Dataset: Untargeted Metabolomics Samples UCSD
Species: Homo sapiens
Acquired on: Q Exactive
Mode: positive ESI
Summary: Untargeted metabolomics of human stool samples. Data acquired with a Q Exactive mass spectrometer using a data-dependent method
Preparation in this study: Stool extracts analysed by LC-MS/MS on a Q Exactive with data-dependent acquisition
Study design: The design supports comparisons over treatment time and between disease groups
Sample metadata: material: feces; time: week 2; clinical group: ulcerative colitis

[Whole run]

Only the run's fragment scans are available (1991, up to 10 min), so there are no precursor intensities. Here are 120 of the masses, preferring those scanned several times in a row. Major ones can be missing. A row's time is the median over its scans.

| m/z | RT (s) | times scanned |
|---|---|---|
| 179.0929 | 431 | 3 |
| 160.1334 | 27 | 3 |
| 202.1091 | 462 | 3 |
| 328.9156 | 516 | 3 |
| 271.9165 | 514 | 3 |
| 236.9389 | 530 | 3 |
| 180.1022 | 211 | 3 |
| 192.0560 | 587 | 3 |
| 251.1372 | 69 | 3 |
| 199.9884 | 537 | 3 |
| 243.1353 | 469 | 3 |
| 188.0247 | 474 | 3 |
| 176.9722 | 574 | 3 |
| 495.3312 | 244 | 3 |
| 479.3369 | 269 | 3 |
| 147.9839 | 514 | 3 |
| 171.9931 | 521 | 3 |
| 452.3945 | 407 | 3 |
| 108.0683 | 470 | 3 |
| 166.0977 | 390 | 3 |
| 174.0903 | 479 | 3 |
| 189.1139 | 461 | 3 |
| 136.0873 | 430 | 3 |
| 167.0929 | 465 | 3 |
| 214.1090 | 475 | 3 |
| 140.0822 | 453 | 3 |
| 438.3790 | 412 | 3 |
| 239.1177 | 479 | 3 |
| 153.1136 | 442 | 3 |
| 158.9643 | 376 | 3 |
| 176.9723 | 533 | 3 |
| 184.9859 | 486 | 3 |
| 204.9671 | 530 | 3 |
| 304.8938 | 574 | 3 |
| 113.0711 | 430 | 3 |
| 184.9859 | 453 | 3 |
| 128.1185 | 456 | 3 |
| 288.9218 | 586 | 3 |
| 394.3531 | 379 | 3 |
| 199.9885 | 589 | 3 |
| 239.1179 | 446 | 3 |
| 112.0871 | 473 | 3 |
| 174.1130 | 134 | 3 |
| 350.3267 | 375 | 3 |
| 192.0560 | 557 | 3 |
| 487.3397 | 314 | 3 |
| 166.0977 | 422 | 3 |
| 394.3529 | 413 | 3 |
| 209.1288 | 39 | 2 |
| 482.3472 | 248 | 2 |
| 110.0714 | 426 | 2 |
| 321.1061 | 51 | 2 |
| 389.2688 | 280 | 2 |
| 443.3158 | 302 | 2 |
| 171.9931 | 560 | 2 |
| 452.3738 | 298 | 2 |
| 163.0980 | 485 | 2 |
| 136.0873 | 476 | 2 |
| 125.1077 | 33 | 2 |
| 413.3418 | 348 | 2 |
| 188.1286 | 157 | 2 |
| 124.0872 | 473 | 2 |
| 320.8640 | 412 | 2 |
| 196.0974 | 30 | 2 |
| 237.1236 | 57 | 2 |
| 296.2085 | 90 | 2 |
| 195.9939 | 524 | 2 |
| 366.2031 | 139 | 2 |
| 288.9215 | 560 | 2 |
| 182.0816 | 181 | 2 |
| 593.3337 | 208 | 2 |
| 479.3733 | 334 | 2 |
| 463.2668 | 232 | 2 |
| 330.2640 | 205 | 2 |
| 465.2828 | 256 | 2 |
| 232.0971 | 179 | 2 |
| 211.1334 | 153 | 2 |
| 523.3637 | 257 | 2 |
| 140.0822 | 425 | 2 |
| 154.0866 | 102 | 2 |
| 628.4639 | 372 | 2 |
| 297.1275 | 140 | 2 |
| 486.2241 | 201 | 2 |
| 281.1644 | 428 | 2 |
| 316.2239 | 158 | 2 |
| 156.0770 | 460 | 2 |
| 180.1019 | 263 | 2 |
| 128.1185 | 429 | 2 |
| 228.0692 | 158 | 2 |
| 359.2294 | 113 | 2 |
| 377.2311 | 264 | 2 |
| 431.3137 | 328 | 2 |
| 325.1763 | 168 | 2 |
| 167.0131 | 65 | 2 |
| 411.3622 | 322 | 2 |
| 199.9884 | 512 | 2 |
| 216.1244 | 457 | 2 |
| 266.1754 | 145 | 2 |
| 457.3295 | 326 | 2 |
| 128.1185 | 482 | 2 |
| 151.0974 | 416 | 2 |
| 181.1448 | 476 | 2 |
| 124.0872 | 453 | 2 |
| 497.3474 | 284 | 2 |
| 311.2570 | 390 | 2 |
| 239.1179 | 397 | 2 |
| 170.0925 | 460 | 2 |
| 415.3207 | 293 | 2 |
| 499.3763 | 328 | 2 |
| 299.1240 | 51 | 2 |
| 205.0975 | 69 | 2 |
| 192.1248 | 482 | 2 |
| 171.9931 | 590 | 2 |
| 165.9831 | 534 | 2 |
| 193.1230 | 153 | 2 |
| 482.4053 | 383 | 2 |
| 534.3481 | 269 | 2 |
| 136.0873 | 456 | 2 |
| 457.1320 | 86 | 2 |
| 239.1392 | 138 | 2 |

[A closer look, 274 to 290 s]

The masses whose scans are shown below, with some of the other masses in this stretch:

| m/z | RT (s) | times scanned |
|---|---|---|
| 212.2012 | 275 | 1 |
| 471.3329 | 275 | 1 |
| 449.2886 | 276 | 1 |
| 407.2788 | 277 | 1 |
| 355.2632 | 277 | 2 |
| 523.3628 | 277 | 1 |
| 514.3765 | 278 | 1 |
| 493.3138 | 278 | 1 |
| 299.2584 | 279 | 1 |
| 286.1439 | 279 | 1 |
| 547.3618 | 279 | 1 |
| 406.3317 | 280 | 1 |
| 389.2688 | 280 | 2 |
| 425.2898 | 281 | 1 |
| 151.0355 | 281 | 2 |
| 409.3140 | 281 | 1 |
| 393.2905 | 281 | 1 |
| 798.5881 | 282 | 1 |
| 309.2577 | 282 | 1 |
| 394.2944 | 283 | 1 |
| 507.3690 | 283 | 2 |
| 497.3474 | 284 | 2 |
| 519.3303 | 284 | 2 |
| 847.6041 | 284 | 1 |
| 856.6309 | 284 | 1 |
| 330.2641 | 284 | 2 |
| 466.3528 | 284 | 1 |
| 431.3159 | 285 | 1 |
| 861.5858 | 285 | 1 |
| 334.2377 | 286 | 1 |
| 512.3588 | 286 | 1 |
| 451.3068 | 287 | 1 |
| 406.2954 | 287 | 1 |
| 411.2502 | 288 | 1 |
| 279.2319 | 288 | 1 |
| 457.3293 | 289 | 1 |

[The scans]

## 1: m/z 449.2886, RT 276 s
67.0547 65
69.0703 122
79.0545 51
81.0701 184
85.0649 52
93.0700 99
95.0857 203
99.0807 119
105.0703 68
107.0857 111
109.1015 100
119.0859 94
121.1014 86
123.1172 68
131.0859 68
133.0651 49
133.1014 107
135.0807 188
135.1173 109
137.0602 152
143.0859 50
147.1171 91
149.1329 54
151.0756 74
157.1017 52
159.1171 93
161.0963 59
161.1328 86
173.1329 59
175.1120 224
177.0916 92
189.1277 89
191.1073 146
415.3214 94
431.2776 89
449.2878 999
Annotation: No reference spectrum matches. Candidate ion formulas, none certain: C26H41O6+ 0.66. Assuming C26H41O6+: fragment formulas: 191.1073 C12H15O2+, 189.1277 C13H17O+, 177.0916 C11H13O2+, 175.1120 C12H15O+, 173.1329 C13H17+, 161.1328 C12H17+, 161.0963 C11H13O+, 159.1171 C12H15+, 157.1017 C12H13+, 151.0756 C9H11O2+, 149.1329 C11H17+, 147.1171 C11H15+, 143.0859 C11H11+, 137.0602 C8H9O2+, 135.1173 C10H15+, 135.0807 C9H11O+, 133.1014 C10H13+, 133.0651 C9H9O+, 131.0859 C10H11+, 123.1172 C9H15+, 121.1014 C9H13+, 119.0859 C9H11+, 109.1015 C8H13+, 107.0857 C8H11+, 105.0703 C8H9+, 99.0807 C6H11O+, 95.0857 C7H11+, 93.0700 C7H9+, 85.0649 C5H9O+, 81.0701 C6H9+, 79.0545 C6H7+, 69.0703 C5H9+, 67.0547 C5H7+. Losses from the precursor: H2O to 431.2776.

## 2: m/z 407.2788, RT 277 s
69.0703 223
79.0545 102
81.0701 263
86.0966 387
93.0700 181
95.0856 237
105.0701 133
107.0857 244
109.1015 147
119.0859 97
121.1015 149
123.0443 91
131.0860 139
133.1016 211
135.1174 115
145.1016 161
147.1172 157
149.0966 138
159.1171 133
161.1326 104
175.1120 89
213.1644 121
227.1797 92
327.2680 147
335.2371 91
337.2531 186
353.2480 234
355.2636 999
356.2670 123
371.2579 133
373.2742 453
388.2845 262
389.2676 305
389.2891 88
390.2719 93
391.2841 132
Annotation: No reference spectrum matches. No confident formula. Losses from the precursor: H2O to 389.2676, 2 H2O to 371.2579, 3 H2O to 353.2480. Low-mass fragments fit 161.1326 C12H17+, 159.1171 C12H15+, 149.0966 C10H13O+, 147.1172 C11H15+, 145.1016 C11H13+, 135.1174 C10H15+, 133.1016 C10H13+, 131.0860 C10H11+, 123.0443 C7H7O2+, 121.1015 C9H13+, 119.0859 C9H11+, 109.1015 C8H13+, 107.0857 C8H11+, 105.0701 C8H9+, 95.0856 C7H11+, 93.0700 C7H9+, 86.0966 C5H12N+, 81.0701 C6H9+, 79.0545 C6H7+, 69.0703 C5H9+. Often a marker: 86.0966 (leucine or isoleucine immonium); isomers are possible.

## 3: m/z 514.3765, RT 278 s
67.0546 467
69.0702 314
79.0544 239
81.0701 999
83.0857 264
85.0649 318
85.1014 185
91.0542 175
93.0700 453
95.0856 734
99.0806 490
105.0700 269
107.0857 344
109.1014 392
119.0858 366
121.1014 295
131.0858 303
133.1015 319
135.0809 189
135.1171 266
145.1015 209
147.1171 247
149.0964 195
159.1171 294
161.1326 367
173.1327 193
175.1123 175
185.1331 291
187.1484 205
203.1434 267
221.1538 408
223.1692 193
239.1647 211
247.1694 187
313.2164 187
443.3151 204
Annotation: Formula only (level 4): C28H48O7, [M+NH4]+.
Annotated peaks: 67.0546 C5H7+; 69.0702 C5H9+; 79.0544 C6H7+; 81.0701 C6H9+; 83.0857 C6H11+; 85.0649 C5H9O+; 85.1014 C6H13+; 91.0542 C7H7+; 93.0700 C7H9+; 95.0856 C7H11+; 99.0806 C6H11O+; 105.0700 C8H9+; 107.0857 C8H11+; 109.1014 C8H13+; 119.0858 C9H11+; 121.1014 C9H13+; 131.0858 C10H11+; 133.1015 C10H13+; 135.0809 C9H11O+; 135.1171 C10H15+; 145.1015 C11H13+; 147.1171 C11H15+; 149.0964 C10H13O+; 159.1171 C12H15+; 161.1326 C12H17+; 173.1327 C13H17+; 175.1123 C12H15O+; 185.1331 C14H17+; 187.1484 C14H19+; 203.1434 C14H19O+; 221.1538 C14H21O2+; 223.1692 C14H23O2+; 239.1647 C14H23O3+; 247.1694 C16H23O2+; 443.3151 C28H43O4+

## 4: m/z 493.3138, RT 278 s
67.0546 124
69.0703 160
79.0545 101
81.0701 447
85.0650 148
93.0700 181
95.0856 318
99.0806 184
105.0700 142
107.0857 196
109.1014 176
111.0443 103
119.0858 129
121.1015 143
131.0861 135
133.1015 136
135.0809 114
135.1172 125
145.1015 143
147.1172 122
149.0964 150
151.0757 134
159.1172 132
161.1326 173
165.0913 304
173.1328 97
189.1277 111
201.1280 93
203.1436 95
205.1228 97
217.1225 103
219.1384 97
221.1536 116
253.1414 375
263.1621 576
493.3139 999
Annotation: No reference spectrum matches. Candidate ion formulas, none certain: C26H46NaO7+ 0.25. Low-mass fragments fit 173.1328 C13H17+, 161.1326 C12H17+, 159.1172 C12H15+, 149.0964 C10H13O+, 147.1172 C11H15+, 145.1015 C11H13+, 135.1172 C10H15+, 135.0809 C9H11O+, 133.1015 C10H13+, 131.0861 C10H11+, 121.1015 C9H13+, 119.0858 C9H11+, 111.0443 C6H7O2+, 109.1014 C8H13+, 107.0857 C8H11+, 105.0700 C8H9+, 99.0806 C6H11O+, 95.0856 C7H11+, 93.0700 C7H9+, 85.0650 C5H9O+, 81.0701 C6H9+, 79.0545 C6H7+, 69.0703 C5H9+, 67.0546 C5H7+.

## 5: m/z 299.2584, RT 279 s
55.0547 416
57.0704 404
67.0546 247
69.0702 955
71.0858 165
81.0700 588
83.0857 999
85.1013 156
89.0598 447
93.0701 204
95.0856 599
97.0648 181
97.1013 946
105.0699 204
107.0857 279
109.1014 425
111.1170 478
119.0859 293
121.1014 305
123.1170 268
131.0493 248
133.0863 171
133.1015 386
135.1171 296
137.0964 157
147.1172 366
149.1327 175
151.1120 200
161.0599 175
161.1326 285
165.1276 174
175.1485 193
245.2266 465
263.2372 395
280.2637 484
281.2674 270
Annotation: The ion is C18H35O3+.
Annotated peaks: 55.0547 C4H7+; 57.0704 C4H9+; 67.0546 C5H7+; 69.0702 C5H9+; 71.0858 C5H11+; 81.0700 C6H9+; 83.0857 C6H11+; 85.1013 C6H13+; 93.0701 C7H9+; 95.0856 C7H11+; 97.0648 C6H9O+; 97.1013 C7H13+; 105.0699 C8H9+; 107.0857 C8H11+; 109.1014 C8H13+; 111.1170 C8H15+; 119.0859 C9H11+; 121.1014 C9H13+; 123.1170 C9H15+; 133.1015 C10H13+; 135.1171 C10H15+; 137.0964 C9H13O+; 147.1172 C11H15+; 149.1327 C11H17+; 151.1120 C10H15O+; 161.1326 C12H17+; 245.2266 C18H29+; 263.2372 C18H31O+

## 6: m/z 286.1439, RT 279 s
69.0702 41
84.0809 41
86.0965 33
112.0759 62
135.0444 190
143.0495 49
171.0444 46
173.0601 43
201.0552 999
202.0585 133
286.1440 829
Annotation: [M+H]+, C17H19NO3, O=C(C=CC=Cc1ccc2c(c1)OCO2)N1CCCCC1, Piperine [level 2].
Annotated peaks: 69.0702 C5H9+; 84.0809 C5H10N+ tetrahydropyridinium (piperidine type); 86.0965 C5H12N+ from *N1CCCCC1; 112.0759 C6H10NO+ from *C(=O)N1CCCCC1; 135.0444 C8H7O2+; 143.0495 C10H7O+; 171.0444 C11H7O2+; 173.0601 C11H9O2+ from *C=CC=Cc1ccc2c(c1)OCO2; 201.0552 C12H9O3+ from *C(=O)C=CC=Cc1ccc2c(c1)OCO2; 286.1440 precursor

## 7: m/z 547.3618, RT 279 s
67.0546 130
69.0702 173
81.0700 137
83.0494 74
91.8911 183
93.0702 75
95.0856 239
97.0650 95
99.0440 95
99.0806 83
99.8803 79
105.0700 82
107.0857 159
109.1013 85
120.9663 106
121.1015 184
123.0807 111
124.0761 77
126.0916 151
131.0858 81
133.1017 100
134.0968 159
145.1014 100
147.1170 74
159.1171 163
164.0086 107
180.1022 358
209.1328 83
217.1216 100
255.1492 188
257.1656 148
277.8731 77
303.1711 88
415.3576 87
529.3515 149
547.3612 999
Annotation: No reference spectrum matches. No confident formula. Losses from the precursor: H2O to 529.3515. Low-mass fragments fit 159.1171 C12H15+, 147.1170 C11H15+, 145.1014 C11H13+, 134.0968 C9H12N+, 133.1017 C10H13+, 131.0858 C10H11+, 126.0916 C7H12NO+, 124.0761 C7H10NO+, 123.0807 C8H11O+, 121.1015 C9H13+, 109.1013 C8H13+, 107.0857 C8H11+, 105.0700 C8H9+, 99.0806 C6H11O+, 99.0440 C5H7O2+, 97.0650 C6H9O+, 95.0856 C7H11+, 93.0702 C7H9+, 83.0494 C5H7O+, 81.0700 C6H9+, 69.0702 C5H9+, 67.0546 C5H7+.

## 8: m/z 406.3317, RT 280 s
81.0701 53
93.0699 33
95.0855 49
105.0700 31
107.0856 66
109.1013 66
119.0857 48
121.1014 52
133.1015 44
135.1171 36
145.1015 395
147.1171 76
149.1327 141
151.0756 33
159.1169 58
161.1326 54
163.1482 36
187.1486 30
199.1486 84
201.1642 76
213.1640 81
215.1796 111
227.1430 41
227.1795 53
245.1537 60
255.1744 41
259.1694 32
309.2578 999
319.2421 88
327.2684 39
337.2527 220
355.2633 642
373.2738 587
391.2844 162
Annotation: Best ion formula, uncertain: C25H44NO3+.
Annotated peaks: 81.0701 C6H9+; 95.0855 C7H11+; 107.0856 C8H11+; 109.1013 C8H13+; 119.0857 C9H11+; 121.1014 C9H13+; 133.1015 C10H13+; 145.1015 C11H13+; 147.1171 C11H15+; 149.1327 C11H17+; 159.1169 C12H15+; 161.1326 C12H17+; 199.1486 C15H19+; 201.1642 C15H21+; 213.1640 C16H21+; 215.1796 C16H23+; 309.2578 C23H33+

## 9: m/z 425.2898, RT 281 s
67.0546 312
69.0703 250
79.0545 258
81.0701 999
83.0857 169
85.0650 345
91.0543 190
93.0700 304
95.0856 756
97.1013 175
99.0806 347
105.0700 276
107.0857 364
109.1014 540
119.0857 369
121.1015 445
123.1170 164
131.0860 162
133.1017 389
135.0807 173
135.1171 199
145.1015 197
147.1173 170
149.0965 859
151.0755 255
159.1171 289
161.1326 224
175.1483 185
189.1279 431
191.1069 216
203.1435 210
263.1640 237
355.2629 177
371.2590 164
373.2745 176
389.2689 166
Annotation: C24H41O6+; most likely C24H40O6 as [M+H]+. No structure assigned.
Annotated peaks: 67.0546 C5H7+; 69.0703 C5H9+; 79.0545 C6H7+; 81.0701 C6H9+; 83.0857 C6H11+; 85.0650 C5H9O+; 91.0543 C7H7+; 93.0700 C7H9+; 95.0856 C7H11+; 97.1013 C7H13+; 99.0806 C6H11O+; 105.0700 C8H9+; 107.0857 C8H11+; 109.1014 C8H13+; 119.0857 C9H11+; 121.1015 C9H13+; 123.1170 C9H15+; 131.0860 C10H11+; 133.1017 C10H13+; 135.0807 C9H11O+; 135.1171 C10H15+; 145.1015 C11H13+; 147.1173 C11H15+; 149.0965 C10H13O+; 151.0755 C9H11O2+; 159.1171 C12H15+; 161.1326 C12H17+; 175.1483 C13H19+; 189.1279 C13H17O+; 191.1069 C12H15O2+; 203.1435 C14H19O+; 263.1640 C16H23O3+; 371.2590 C24H35O3+; 389.2689 C24H37O4+
Candidates for C24H40O6 [M+H]+, with the chance of each: 0.44 muqubilone, CC(=O)CCCC(C)(C)C(=O)CCC(C)=CCCC1(C)CCC(C(C)C(=O)O)OO1; 0.06 CCC1C(CCCCCCC2(C)CC(C)(CC(=O)O)OO2)C2C(O)C(O)C=C(C)C12; 0.50 other

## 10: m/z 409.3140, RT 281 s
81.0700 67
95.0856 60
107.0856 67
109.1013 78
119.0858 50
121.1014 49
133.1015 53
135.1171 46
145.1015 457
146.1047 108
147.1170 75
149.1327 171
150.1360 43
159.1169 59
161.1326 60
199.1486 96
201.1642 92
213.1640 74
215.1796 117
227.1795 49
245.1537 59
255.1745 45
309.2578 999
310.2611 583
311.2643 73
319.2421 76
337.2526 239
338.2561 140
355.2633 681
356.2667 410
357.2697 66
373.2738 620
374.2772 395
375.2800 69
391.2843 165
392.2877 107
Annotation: Likely 12-Ketolithocholic acid, CC(CCC(=O)O)C1CCC2C3CCC4CC(O)CCC4(C)C3CC(=O)C12C or a close isomer (C24H38O4, [M+NH4]+). Likely class: Steroids and steroid derivatives. What was isolated is the M+1 isotope of that ion.

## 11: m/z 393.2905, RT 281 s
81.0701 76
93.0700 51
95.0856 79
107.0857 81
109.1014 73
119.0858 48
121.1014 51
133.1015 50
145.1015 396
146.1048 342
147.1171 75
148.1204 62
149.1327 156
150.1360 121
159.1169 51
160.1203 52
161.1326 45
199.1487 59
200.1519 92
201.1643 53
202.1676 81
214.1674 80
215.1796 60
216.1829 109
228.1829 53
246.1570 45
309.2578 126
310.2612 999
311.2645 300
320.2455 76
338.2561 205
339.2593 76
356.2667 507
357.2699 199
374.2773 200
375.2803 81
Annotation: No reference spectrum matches. No confident formula. Low-mass fragments fit 159.1169 C12H15+, 149.1327 C11H17+, 147.1171 C11H15+, 145.1015 C11H13+, 133.1015 C10H13+, 121.1014 C9H13+, 109.1014 C8H13+, 107.0857 C8H11+, 95.0856 C7H11+, 93.0700 C7H9+, 81.0701 C6H9+.

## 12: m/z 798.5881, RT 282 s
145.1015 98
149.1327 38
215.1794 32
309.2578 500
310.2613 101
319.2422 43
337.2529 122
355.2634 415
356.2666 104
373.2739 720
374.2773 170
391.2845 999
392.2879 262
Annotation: Likely 12-Ketolithocholic acid, CC(CCC(=O)O)C1CCC2C3CCC4CC(O)CCC4(C)C3CC(=O)C12C or a close isomer (C24H38O4, [2M+NH4]+). Another ion of the same compound would help confirm this.
Annotated peaks: 145.1015 C11H13+; 309.2578 C23H33+; 319.2422 C24H31+; 337.2529 C24H33O+; 355.2634 C24H35O2+; 373.2739 C24H37O3+; 391.2845 C24H39O4+

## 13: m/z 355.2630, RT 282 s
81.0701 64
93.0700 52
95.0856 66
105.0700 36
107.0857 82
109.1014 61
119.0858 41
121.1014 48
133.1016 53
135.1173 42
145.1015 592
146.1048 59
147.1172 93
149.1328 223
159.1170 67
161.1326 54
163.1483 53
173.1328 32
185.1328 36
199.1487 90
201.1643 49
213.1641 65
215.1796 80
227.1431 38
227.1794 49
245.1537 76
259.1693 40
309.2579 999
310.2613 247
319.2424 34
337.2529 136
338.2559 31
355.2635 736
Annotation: The ion is C24H35O2+.
Annotated peaks: 81.0701 C6H9+; 93.0700 C7H9+; 95.0856 C7H11+; 107.0857 C8H11+; 109.1014 C8H13+; 119.0858 C9H11+; 121.1014 C9H13+; 133.1016 C10H13+; 135.1173 C10H15+; 145.1015 C11H13+; 147.1172 C11H15+; 149.1328 C11H17+; 159.1170 C12H15+; 161.1326 C12H17+; 163.1483 C12H19+; 199.1487 C15H19+; 201.1643 C15H21+; 213.1641 C16H21+; 215.1796 C16H23+; 227.1794 C17H23+; 245.1537 C16H21O2+; 309.2579 C23H33+; 337.2529 C24H33O+; 355.2635 precursor

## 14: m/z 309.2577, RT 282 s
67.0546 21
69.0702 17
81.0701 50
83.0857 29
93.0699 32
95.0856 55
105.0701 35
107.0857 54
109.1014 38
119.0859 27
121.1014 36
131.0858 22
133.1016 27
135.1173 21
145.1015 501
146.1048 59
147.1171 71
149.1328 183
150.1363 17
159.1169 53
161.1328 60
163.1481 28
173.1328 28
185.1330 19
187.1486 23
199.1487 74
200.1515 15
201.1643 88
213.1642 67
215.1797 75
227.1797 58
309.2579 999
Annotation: Best ion formula, uncertain: C23H33+. This scan alone may not settle the call.
Annotated peaks: 67.0546 C5H7+; 81.0701 C6H9+; 83.0857 C6H11+; 93.0699 C7H9+; 95.0856 C7H11+; 105.0701 C8H9+; 107.0857 C8H11+; 109.1014 C8H13+; 119.0859 C9H11+; 121.1014 C9H13+; 131.0858 C10H11+; 133.1016 C10H13+; 135.1173 C10H15+; 145.1015 C11H13+; 147.1171 C11H15+; 149.1328 C11H17+; 159.1169 C12H15+; 161.1328 C12H17+; 163.1481 C12H19+; 173.1328 C13H17+; 187.1486 C14H19+; 199.1487 C15H19+; 201.1643 C15H21+; 213.1642 C16H21+; 215.1797 C16H23+; 227.1797 C17H23+; 309.2579 precursor

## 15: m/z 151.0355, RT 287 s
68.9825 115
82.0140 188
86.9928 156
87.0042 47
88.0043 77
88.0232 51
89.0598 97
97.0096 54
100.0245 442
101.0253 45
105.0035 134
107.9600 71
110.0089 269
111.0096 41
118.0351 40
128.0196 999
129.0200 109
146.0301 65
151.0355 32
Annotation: Reads as magnesium adduct ion (MgC5H7N2O2+).

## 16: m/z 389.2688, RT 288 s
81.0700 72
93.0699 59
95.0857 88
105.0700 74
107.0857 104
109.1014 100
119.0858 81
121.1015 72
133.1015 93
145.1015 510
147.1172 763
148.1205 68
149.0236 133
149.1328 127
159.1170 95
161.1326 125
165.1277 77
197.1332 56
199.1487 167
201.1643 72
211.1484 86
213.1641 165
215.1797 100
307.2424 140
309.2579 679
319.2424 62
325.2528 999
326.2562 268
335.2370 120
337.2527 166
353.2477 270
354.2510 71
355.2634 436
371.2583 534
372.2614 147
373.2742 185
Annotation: Appears at about the same time as scan 9, and together they fit one molecule, C24H40O6, as [M+H]+ there and [M+H-2H2O]+ here. So this ion is probably C24H37O4+.
Annotated peaks: 81.0700 C6H9+; 93.0699 C7H9+; 95.0857 C7H11+; 105.0700 C8H9+; 107.0857 C8H11+; 109.1014 C8H13+; 119.0858 C9H11+; 121.1015 C9H13+; 133.1015 C10H13+; 145.1015 C11H13+; 147.1172 C11H15+; 149.1328 C11H17+; 159.1170 C12H15+; 161.1326 C12H17+; 197.1332 C15H17+; 199.1487 C15H19+; 201.1643 C15H21+; 211.1484 C16H19+; 213.1641 C16H21+; 215.1797 C16H23+; 307.2424 C23H31+; 309.2579 C23H33+; 325.2528 C23H33O+; 335.2370 C24H31O+; 353.2477 C24H33O2+; 371.2583 C24H35O3+

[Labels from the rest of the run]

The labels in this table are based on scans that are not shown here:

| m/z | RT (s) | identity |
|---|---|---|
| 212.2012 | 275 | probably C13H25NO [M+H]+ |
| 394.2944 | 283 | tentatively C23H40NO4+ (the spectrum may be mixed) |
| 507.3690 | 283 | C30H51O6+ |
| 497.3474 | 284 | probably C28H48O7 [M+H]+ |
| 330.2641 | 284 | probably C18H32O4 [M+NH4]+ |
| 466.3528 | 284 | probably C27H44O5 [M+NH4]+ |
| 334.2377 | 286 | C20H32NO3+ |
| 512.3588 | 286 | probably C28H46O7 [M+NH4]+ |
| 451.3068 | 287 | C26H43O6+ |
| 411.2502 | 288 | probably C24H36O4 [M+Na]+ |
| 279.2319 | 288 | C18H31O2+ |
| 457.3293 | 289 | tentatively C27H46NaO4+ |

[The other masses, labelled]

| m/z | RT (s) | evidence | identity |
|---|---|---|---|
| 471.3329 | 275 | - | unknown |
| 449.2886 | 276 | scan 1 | unknown |
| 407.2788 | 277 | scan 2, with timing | probably [M+H-H2O]+ of the molecule that gives 425.2898 (C24H40O6) |
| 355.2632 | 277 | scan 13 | C24H35O2+ |
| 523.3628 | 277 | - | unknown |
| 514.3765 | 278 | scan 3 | probably C28H48O7 [M+NH4]+ |
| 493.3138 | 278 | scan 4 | unknown |
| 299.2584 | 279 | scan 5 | C18H35O3+ |
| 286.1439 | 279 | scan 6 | putatively Piperine, C17H19NO3 [M+H]+ |
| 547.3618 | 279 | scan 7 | unknown |
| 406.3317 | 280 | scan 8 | tentatively C25H44NO3+ |
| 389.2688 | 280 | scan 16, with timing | probably [M+H-2H2O]+ of the molecule that gives 425.2898 (C24H40O6) |
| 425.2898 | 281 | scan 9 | probably C24H40O6 [M+H]+ |
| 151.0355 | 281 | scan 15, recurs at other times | probably a magnesium adduct ion (perhaps background, or a peak's tail) |
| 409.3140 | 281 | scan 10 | perhaps an isotope peak of C24H42NO4+ |
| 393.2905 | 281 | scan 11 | unknown |
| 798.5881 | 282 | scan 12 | likely 12-Ketolithocholic acid or an isomer, C24H38O4 [2M+NH4]+ |
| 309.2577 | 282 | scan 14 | tentatively C23H33+ |
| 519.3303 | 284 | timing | probably [M+Na]+ of the molecule that gives 497.3474 (C28H48O7) |
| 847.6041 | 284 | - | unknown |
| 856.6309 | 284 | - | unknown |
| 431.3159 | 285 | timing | probably [M+H-H2O]+ of the molecule that gives 466.3528 (C27H44O5) |
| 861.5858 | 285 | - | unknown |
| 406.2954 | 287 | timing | probably [M+NH4]+ of the molecule that gives 411.2502 (C24H36O4) |

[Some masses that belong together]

- At 281 s, 3 masses probably come from one molecule, C24H40O6: 425.2898 [M+H]+, 407.2788 [M+H-H2O]+ and 389.2688 [M+H-2H2O]+.
- At 284 s, 2 masses probably come from one molecule, C28H48O7: 497.3474 [M+H]+ and 519.3303 [M+Na]+.
- At 284 s, 2 masses probably come from one molecule, C27H44O5: 466.3528 [M+NH4]+ and 431.3159 [M+H-H2O]+.
- At 288 s, 2 masses probably come from one molecule, C24H36O4: 411.2502 [M+Na]+ and 406.2954 [M+NH4]+.